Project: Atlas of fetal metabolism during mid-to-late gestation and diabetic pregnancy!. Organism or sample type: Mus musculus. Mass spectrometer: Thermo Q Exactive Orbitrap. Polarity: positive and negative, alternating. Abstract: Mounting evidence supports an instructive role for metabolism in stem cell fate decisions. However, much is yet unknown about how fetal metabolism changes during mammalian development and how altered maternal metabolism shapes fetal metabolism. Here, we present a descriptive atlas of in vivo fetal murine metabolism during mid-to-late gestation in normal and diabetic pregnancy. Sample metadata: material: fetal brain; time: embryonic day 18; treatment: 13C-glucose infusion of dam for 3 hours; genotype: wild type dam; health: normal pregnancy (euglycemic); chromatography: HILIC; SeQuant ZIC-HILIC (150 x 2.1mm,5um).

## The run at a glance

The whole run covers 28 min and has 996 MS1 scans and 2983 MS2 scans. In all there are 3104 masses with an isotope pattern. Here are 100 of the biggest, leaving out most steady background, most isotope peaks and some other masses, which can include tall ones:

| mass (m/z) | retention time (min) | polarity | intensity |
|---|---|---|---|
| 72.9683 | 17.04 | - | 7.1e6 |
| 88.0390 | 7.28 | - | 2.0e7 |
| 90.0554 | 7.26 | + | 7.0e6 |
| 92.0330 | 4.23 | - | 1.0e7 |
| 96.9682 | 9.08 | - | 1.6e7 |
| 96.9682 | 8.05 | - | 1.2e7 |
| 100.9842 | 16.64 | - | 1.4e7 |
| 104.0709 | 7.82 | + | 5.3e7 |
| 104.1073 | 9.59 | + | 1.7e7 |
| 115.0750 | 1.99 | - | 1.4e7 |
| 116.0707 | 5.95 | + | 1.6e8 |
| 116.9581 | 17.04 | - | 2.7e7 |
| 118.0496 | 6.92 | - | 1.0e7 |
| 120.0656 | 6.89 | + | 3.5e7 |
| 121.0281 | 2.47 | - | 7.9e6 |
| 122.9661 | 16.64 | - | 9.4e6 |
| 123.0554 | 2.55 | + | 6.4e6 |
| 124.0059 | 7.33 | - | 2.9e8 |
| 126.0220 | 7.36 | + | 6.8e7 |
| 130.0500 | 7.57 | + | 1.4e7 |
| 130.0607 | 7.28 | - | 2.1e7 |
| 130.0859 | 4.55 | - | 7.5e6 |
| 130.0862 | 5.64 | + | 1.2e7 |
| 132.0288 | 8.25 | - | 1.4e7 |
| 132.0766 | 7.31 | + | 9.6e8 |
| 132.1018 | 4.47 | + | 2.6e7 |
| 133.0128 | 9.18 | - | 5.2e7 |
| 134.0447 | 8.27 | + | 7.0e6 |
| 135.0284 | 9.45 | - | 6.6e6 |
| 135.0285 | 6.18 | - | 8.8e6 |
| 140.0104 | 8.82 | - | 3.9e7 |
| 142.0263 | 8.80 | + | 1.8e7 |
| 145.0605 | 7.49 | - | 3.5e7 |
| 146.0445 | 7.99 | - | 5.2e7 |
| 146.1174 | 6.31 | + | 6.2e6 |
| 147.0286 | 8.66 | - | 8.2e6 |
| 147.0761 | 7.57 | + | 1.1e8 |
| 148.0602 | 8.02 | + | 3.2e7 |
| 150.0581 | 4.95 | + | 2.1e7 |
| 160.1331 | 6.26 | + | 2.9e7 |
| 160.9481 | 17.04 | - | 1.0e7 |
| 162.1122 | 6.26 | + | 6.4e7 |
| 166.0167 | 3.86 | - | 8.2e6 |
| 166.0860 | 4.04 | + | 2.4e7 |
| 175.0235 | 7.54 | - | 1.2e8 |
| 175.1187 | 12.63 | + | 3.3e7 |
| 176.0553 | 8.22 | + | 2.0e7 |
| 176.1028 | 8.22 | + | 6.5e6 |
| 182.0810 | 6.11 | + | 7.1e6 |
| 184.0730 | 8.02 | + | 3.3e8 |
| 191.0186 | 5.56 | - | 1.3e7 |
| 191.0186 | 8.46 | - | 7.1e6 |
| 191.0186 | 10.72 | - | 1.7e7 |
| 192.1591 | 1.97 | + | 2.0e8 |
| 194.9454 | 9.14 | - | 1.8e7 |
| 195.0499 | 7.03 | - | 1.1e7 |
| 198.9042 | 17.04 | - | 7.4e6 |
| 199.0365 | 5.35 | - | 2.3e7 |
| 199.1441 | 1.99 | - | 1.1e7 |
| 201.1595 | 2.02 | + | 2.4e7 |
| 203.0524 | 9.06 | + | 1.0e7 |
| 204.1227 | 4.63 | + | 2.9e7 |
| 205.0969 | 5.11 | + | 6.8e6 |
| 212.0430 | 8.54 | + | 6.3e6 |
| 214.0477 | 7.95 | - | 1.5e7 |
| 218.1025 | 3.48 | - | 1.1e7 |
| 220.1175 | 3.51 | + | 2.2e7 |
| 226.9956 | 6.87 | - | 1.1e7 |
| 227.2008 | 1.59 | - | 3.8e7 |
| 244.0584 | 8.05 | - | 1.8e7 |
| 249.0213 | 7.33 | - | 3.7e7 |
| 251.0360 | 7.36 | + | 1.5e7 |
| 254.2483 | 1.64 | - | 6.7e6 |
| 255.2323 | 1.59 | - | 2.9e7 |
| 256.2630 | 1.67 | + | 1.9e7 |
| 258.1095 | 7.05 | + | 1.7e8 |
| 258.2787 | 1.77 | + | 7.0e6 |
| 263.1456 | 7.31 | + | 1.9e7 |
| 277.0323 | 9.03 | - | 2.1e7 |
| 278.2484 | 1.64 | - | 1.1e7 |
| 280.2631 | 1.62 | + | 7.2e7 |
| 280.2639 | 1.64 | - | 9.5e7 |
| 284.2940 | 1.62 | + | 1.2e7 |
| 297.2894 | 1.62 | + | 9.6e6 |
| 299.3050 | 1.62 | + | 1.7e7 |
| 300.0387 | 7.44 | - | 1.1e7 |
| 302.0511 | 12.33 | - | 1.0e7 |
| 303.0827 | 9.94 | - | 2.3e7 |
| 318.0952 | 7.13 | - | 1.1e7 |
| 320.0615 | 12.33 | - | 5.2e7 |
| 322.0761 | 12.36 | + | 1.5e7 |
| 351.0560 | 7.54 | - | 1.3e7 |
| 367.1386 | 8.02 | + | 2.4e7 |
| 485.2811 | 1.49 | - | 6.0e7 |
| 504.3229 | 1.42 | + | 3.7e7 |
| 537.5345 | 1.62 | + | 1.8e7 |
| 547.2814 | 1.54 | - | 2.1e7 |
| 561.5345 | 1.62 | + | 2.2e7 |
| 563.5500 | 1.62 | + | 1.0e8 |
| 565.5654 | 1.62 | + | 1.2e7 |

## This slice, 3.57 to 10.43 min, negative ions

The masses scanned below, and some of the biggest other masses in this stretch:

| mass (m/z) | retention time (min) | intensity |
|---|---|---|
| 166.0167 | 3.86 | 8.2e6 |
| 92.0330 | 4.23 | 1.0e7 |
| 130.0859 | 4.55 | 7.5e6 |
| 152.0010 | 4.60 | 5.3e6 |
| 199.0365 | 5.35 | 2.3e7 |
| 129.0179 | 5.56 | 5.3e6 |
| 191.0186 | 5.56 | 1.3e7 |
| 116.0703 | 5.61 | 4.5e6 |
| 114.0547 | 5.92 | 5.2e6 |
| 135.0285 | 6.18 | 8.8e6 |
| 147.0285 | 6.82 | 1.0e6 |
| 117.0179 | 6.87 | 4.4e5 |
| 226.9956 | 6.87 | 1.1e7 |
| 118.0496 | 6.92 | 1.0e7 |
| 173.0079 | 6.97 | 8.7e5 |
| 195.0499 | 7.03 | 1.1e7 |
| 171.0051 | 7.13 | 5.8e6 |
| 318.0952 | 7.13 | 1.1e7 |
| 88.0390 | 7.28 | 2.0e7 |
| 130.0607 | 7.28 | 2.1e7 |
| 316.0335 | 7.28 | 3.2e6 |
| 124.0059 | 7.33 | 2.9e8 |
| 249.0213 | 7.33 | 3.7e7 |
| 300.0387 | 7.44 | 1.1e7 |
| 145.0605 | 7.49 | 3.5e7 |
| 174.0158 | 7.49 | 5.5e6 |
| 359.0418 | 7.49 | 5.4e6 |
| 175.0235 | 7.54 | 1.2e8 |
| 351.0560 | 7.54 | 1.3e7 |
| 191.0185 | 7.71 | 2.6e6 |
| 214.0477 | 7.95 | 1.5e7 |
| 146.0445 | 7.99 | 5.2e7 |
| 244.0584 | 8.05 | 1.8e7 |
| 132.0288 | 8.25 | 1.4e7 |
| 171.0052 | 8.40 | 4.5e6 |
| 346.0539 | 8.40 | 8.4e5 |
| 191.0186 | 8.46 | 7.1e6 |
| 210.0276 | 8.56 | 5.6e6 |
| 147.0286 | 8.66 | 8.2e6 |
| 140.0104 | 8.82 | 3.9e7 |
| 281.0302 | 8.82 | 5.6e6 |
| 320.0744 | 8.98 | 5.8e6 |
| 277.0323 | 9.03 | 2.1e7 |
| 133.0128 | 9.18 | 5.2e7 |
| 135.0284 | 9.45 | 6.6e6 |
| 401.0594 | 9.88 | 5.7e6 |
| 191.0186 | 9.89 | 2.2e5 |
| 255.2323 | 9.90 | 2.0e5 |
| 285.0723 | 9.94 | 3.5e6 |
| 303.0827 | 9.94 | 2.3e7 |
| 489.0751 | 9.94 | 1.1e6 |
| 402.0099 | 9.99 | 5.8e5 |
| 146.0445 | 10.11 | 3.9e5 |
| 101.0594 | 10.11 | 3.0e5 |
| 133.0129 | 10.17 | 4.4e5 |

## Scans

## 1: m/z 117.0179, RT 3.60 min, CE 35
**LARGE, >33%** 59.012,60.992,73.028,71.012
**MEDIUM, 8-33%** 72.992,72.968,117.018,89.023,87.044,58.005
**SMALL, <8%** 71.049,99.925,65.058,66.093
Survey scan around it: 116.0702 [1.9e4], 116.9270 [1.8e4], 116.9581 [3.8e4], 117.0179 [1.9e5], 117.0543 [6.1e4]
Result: Mass differences fit CO to 89.023, CO2 to 73.028, CH2O2 to 71.012. No confident formula. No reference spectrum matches.

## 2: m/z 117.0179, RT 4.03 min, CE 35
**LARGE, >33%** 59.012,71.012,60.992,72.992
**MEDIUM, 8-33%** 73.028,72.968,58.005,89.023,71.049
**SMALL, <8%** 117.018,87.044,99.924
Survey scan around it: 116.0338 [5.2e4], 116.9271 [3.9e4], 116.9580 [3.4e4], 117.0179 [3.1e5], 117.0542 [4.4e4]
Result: Mass differences fit CO to 89.023, CO2 to 73.028, CH2O2 to 71.012. No confident formula. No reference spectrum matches.

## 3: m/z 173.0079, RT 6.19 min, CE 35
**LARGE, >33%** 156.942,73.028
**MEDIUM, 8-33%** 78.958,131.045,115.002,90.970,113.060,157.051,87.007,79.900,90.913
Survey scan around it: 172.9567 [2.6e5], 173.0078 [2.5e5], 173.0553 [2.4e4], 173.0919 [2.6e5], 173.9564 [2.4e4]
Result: Ion formula C6H5O6-; adduct and structure open. This scan alone may not settle the call. Some main peaks are unassigned, so the spectrum may be mixed. The spectrum may be mixed.

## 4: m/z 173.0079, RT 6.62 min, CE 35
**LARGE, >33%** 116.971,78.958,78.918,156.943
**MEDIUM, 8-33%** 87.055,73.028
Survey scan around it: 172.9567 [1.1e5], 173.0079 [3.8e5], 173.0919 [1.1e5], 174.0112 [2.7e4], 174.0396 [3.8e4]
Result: Likely inorganic or metal-containing ion. (p = 0.80)

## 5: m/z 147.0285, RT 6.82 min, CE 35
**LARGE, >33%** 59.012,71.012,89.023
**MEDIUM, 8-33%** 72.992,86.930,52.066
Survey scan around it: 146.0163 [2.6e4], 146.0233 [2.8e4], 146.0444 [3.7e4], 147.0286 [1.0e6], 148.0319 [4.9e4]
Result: Ion formula probably C5H7O5-.

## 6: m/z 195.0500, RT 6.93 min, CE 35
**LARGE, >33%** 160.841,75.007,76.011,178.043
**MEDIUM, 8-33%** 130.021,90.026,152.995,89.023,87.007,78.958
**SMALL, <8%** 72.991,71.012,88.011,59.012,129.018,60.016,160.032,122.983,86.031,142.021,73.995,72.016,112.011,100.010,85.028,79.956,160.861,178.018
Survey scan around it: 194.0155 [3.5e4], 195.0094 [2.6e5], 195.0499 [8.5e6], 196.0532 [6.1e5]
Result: Ion formula C6H11O7-; adduct and structure open. Some main peaks are unassigned, so the spectrum may be mixed.

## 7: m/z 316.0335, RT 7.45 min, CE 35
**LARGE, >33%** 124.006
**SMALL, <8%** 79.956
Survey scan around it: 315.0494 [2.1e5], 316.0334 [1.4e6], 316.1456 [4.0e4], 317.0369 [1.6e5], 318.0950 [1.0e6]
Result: Level 4: C8H12FNO11 | [M-H]-.

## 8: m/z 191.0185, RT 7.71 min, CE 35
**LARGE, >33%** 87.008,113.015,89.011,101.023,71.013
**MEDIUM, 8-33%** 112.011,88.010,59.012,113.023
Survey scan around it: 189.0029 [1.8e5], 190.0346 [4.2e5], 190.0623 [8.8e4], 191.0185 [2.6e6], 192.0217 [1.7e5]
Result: Ion formula probably C6H7O7-. Some main peaks are unassigned, so the spectrum may be mixed.

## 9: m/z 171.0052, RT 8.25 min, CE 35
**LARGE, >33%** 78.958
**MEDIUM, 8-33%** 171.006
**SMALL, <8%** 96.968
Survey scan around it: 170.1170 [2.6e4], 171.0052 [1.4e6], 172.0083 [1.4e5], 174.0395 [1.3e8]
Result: C3H8O6P-; most likely C3H9O6P as [M-H]-. No structure assigned.

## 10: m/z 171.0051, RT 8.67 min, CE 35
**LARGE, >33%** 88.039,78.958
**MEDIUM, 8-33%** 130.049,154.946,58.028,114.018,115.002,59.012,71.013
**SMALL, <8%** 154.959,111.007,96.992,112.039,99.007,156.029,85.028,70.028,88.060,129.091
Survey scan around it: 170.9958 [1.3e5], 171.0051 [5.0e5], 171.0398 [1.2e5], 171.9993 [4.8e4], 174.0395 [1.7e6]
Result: Ion formula C3H8O6P-; adduct and structure open. This scan alone may not settle the call.

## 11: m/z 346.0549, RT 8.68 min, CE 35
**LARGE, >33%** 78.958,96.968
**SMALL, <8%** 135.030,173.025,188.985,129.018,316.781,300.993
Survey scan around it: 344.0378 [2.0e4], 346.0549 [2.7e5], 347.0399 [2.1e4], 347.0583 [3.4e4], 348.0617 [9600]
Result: Ion formula probably C9H17NO11P-. This ion alone may not settle the call.

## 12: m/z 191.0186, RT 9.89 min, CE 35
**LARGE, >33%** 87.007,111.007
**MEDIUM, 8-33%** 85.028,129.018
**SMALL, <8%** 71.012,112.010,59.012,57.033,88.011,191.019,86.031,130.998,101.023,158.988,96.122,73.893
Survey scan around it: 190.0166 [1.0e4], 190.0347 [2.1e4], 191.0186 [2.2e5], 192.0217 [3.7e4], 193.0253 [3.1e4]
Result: Ion formula C6H7O7-; adduct and structure open. This scan alone may not settle the call.

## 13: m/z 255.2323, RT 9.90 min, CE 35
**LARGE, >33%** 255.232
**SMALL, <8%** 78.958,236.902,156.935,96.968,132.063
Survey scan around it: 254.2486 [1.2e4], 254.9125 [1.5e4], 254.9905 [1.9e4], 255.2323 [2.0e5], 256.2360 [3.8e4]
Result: Ion formula probably C16H31O2-.

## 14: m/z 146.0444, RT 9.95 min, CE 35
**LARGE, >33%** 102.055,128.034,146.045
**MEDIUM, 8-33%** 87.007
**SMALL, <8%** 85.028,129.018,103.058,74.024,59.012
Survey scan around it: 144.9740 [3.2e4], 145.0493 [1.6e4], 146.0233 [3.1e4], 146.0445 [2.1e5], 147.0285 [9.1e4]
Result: Mass differences fit H2O to 128.034, CO2 to 102.055. No confident formula. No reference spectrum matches.

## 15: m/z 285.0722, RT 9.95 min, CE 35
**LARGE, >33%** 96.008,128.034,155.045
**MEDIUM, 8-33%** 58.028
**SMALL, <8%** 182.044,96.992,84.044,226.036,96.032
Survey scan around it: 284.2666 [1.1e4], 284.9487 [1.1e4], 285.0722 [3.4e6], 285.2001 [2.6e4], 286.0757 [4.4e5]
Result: Ion formula C11H13N2O7-; adduct and structure open.

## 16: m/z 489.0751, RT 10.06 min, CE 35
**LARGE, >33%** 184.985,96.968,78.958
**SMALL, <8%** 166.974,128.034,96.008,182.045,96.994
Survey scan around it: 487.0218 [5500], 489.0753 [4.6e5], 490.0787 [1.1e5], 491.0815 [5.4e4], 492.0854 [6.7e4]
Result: Likely inorganic or metal-containing ion. (p = 0.80)

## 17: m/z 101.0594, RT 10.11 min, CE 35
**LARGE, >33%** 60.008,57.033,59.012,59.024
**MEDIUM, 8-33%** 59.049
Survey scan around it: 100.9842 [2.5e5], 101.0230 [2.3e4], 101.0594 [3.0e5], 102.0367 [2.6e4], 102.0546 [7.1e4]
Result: Mass differences fit C3H6 to 59.012. No confident formula. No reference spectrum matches. The spectrum may be mixed.

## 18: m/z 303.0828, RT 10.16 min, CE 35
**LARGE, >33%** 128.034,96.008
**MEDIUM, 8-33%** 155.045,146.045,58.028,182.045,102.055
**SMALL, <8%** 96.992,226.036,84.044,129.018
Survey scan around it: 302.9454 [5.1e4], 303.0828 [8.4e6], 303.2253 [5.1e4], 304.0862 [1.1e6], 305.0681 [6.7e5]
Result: [M-H]- of C11H16N2O8; probably spaglumic acid, CC(=O)NC(CC(=O)O)C(=O)NC(CCC(=O)O)C(=O)O or a near isomer.

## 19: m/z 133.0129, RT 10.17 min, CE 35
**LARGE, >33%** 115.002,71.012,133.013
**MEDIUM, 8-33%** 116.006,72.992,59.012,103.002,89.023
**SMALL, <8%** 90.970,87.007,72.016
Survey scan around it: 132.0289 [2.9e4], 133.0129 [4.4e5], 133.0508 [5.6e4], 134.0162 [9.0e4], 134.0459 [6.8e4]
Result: Mass differences fit H2O to 115.002, C2H4O2 to 72.992. No confident formula. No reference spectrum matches.

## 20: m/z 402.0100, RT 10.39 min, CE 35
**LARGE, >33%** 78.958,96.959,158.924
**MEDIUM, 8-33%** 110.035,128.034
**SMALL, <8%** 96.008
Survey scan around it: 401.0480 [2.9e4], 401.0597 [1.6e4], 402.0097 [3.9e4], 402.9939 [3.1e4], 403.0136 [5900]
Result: Tentatively Cytidine 5'-diphosphate, N=c1ccn(C2OC(COP(=O)(O)OP(=O)(O)O)C(O)C2O)c(O)n1 (C9H15N3O11P2, [M-H]-).

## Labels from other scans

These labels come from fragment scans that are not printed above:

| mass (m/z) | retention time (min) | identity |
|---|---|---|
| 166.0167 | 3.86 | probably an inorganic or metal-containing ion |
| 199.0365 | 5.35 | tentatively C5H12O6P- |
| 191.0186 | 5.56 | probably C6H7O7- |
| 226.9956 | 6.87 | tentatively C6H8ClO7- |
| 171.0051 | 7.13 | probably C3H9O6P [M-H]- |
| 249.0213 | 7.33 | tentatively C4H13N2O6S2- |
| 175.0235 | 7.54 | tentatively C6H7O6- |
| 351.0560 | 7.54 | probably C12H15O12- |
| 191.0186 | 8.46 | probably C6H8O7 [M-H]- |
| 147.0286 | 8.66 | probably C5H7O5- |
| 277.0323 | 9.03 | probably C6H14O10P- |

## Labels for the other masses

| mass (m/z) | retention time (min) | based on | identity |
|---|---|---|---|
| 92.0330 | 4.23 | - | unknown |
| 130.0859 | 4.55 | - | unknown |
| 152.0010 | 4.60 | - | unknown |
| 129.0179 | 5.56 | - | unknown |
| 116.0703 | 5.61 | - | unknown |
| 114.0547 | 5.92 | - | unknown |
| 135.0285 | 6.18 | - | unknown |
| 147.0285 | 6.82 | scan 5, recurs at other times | tentatively C5H7O5- (perhaps background, or a peak's tail) |
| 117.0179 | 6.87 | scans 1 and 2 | unknown |
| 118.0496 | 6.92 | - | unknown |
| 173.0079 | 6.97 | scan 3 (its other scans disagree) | probably C6H5O6- (the spectrum may be mixed) |
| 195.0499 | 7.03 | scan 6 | probably C6H11O7- (the spectrum may be mixed) |
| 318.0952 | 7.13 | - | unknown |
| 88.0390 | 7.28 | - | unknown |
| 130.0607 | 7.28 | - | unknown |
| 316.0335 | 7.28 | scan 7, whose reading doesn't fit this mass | unknown |
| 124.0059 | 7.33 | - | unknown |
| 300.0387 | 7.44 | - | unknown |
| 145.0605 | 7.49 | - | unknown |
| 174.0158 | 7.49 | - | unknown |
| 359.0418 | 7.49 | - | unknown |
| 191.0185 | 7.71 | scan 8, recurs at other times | tentatively C6H7O7- (the spectrum may be mixed) (perhaps background, or a peak's tail) |
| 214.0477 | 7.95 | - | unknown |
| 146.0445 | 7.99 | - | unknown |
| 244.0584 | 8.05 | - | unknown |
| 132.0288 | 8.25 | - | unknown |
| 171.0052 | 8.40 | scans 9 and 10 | probably C3H9O6P [M-H]- |
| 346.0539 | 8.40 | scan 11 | tentatively C9H17NO11P- |
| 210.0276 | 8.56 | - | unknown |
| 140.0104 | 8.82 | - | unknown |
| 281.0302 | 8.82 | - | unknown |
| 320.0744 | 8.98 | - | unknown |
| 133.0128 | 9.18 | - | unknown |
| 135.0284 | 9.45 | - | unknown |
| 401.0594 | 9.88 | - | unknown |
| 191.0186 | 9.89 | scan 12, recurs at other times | probably C6H7O7- (perhaps background, or a peak's tail) |
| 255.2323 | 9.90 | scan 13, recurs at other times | tentatively C16H31O2- (perhaps background, or a peak's tail) |
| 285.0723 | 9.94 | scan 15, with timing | probably [M-H-H2O]- of the molecule that gives 303.0827 (likely spaglumic acid or an isomer) |
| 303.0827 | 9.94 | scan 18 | likely spaglumic acid or an isomer, C11H16N2O8 [M-H]- |
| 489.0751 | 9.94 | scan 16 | probably an inorganic or metal-containing ion |
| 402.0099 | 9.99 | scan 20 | tentatively Cytidine 5'-diphosphate, C9H15N3O11P2 [M-H]- |
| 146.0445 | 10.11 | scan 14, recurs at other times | unknown (perhaps background, or a peak's tail) |
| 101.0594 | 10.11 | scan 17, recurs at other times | unknown (perhaps background, or a peak's tail) |
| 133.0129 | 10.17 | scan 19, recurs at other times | unknown (perhaps background, or a peak's tail) |

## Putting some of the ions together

- At 9.94 min, 2 masses probably come from one molecule, likely spaglumic acid or an isomer (C11H16N2O8): 303.0827 [M-H]- and 285.0723 [M-H-H2O]-.